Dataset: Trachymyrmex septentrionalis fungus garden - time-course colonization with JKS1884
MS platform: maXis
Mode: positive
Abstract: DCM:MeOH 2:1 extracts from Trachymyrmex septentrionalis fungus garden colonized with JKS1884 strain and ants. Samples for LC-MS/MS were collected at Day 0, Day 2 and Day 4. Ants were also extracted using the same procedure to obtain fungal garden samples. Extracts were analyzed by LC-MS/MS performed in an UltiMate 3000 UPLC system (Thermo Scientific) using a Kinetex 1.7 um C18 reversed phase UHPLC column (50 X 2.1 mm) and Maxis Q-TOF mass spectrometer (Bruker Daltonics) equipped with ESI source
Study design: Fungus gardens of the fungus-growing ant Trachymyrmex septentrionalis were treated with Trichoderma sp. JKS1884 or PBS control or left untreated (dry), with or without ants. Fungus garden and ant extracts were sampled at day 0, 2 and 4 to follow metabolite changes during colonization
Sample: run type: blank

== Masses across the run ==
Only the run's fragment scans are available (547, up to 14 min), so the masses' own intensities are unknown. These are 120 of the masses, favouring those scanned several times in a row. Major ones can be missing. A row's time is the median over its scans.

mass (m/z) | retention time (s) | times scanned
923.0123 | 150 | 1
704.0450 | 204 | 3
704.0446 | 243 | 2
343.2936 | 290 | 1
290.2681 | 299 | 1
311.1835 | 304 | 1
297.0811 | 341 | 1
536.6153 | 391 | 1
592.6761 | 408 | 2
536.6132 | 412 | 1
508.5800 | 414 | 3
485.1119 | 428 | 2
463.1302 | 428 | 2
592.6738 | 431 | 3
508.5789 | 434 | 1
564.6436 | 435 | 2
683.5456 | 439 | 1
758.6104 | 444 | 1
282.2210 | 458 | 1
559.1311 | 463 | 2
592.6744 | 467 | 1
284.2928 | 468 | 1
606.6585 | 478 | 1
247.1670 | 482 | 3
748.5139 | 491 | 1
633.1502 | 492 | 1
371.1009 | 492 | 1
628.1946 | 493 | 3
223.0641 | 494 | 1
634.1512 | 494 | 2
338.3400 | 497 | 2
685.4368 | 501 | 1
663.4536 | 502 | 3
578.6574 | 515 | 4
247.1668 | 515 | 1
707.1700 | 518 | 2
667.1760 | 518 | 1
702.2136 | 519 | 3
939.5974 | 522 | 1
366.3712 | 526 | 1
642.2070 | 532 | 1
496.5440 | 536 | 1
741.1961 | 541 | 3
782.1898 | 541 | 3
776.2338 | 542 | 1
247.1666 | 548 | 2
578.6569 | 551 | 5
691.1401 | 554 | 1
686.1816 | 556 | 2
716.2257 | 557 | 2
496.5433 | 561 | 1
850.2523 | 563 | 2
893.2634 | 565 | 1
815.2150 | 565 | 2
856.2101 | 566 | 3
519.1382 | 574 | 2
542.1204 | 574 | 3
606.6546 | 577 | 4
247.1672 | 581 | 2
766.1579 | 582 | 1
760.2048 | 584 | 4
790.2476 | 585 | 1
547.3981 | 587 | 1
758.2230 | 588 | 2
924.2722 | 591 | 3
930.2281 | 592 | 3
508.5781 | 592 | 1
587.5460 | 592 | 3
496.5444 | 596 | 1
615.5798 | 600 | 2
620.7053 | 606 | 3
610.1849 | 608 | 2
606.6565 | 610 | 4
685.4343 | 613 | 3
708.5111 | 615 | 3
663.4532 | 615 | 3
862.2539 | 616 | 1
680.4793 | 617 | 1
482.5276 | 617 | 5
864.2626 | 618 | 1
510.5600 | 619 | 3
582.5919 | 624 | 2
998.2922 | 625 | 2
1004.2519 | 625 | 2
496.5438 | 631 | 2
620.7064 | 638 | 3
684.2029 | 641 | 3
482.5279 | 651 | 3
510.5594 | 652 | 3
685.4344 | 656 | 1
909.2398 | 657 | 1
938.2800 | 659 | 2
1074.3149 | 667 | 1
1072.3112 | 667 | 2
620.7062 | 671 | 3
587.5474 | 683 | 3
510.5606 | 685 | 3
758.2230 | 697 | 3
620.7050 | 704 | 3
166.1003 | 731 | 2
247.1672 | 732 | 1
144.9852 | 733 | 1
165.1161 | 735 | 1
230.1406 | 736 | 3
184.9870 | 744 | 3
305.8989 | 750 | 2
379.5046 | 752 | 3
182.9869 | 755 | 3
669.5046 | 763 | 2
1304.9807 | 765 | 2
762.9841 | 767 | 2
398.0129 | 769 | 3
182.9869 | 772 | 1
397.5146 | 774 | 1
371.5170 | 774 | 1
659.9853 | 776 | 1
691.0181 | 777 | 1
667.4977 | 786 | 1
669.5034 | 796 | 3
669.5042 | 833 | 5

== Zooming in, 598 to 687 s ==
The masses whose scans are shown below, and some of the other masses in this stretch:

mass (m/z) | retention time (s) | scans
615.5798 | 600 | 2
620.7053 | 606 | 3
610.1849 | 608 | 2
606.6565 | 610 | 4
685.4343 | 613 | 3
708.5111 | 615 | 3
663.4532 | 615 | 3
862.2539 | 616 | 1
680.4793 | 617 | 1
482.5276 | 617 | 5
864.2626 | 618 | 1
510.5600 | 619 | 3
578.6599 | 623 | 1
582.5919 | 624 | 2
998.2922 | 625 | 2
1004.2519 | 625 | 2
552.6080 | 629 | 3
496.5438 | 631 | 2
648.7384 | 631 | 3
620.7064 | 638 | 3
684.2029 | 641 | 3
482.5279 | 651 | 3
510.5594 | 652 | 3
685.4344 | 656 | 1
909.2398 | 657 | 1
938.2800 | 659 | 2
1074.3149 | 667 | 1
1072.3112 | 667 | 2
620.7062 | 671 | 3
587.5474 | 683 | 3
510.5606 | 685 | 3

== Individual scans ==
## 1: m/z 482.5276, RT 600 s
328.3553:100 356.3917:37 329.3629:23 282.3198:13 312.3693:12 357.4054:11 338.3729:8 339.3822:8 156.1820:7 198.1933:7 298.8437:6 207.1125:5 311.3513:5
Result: Best ion formula, uncertain: C32H68NO+. This spectrum alone may not be enough to confirm it.

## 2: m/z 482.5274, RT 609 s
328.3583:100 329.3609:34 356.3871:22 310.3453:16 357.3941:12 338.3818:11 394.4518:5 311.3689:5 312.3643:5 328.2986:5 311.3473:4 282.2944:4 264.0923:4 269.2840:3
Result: Best ion formula, uncertain: C32H68NO+. This spectrum alone may not be enough to confirm it. Confidence 0.63.
Assigned peaks: m/z 338.3818 C23H48N+; m/z 328.3583 C21H46NO+; m/z 312.3643 C21H46N+; m/z 311.3689 C22H47+

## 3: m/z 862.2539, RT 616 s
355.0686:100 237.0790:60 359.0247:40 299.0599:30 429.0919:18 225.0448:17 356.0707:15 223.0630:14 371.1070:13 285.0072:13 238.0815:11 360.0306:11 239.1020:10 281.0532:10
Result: Reads as siloxane background ion. Confidence 0.95.

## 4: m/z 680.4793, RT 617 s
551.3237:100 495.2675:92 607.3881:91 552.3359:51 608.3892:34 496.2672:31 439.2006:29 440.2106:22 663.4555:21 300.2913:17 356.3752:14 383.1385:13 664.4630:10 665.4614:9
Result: Best ion formula, uncertain: C42H67NO4P+.

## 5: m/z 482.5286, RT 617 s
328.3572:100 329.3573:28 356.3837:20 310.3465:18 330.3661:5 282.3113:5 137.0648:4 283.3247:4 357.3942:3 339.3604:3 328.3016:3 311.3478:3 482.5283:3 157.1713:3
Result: Best ion formula, uncertain: C32H68NO+. This spectrum alone may not be enough to confirm it. Confidence 0.64.
Assigned peaks: m/z 482.5283 C32H68NO+ (precursor); m/z 328.3572 C21H46NO+; m/z 310.3465 C21H44N+

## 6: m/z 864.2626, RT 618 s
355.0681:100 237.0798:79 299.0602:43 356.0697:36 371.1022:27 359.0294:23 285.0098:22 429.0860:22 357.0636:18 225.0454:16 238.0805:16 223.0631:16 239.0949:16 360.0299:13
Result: Reads as siloxane background ion. Confidence 0.95.

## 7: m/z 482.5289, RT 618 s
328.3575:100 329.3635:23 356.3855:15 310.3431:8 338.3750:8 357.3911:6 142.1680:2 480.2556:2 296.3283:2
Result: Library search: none. Tentative formulas, best first: C32H68NO+ 0.24.

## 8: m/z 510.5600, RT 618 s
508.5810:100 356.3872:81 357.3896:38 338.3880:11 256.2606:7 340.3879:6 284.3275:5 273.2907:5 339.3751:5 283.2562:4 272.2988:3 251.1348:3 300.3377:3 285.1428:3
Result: Best ion formula, uncertain: C34H72NO+. This scan alone may not settle the call.

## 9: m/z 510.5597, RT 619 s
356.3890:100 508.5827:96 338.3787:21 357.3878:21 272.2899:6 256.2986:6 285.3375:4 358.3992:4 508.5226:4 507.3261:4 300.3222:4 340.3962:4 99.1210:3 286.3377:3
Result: Best ion formula, uncertain: C34H72NO+. This scan alone may not settle the call. Confidence 0.71.
Assigned peaks: m/z 356.3890 C23H50NO+; m/z 338.3787 C23H48N+

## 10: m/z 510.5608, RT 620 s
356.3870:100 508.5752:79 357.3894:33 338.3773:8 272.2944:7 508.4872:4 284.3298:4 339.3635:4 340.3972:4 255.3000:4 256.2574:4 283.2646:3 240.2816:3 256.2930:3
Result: Best ion formula, uncertain: C34H72NO+. This scan alone may not settle the call.

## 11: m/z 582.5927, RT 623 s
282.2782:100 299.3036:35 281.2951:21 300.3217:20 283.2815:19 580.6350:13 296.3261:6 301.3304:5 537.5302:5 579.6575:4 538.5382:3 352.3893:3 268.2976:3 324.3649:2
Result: Best ion formula, uncertain: C36H76N3O2+. This scan alone may not settle the call.

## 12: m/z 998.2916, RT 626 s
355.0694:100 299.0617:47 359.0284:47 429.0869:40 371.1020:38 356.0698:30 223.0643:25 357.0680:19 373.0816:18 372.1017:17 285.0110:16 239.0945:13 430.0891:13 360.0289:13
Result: Reads as siloxane background ion. Confidence 0.95.

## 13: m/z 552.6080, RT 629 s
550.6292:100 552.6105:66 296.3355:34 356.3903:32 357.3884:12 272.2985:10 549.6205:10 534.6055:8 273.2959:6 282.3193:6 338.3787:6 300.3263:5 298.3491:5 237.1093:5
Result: Best ion formula, uncertain: C37H78NO+. Much of the strong signal is not assigned to this ion.

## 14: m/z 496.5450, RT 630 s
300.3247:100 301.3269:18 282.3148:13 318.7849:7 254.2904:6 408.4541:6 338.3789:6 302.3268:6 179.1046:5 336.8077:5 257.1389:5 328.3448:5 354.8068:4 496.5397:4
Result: Composition C33H70NO+; not identified further. This scan alone may not settle the call.

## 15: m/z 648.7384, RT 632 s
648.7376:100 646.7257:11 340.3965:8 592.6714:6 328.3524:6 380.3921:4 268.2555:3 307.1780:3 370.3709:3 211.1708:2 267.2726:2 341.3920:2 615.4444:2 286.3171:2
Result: Best ion formula, uncertain: C45H94N+.

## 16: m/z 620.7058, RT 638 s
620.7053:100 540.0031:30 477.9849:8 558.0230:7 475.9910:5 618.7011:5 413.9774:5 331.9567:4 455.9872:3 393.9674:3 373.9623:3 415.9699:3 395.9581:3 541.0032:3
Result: Reads as inorganic or metal-containing ion. Confidence 0.80.

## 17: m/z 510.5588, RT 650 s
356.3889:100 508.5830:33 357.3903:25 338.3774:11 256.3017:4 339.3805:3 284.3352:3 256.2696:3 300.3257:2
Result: Best ion formula, uncertain: C34H72NO+. This scan alone may not settle the call. Confidence 0.71.
Assigned peaks: m/z 356.3889 C23H50NO+

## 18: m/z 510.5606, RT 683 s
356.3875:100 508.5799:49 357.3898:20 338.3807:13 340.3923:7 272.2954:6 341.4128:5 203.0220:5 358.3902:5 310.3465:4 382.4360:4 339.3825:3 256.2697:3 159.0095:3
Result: Best ion formula, uncertain: C34H72NO+. This scan alone may not settle the call.

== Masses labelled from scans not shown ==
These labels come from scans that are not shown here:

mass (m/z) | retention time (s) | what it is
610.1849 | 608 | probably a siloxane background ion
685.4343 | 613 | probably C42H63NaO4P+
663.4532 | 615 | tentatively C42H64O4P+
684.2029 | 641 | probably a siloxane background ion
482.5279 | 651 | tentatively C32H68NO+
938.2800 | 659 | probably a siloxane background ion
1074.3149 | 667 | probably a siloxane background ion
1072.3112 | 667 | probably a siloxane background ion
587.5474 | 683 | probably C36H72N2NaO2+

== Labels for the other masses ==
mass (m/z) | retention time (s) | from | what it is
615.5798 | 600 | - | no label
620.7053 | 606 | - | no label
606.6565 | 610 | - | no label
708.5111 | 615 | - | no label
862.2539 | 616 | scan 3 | probably a siloxane background ion
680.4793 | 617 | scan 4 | tentatively C42H67NO4P+
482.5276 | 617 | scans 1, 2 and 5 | tentatively C32H68NO+
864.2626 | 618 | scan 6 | probably a siloxane background ion
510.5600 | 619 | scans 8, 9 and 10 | tentatively C34H72NO+
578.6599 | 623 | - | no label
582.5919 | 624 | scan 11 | tentatively C36H76N3O2+
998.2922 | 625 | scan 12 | probably a siloxane background ion
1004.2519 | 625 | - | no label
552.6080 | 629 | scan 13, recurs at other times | tentatively C37H78NO+ (the spectrum may be mixed) (perhaps background, or a peak's tail)
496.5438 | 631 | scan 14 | probably C33H70NO+
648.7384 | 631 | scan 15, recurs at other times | tentatively C45H94N+ (perhaps background, or a peak's tail)
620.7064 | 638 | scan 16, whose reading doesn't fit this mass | no label
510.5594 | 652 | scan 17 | tentatively C34H72NO+
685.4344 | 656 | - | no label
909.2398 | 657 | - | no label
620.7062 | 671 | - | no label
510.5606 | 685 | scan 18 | tentatively C34H72NO+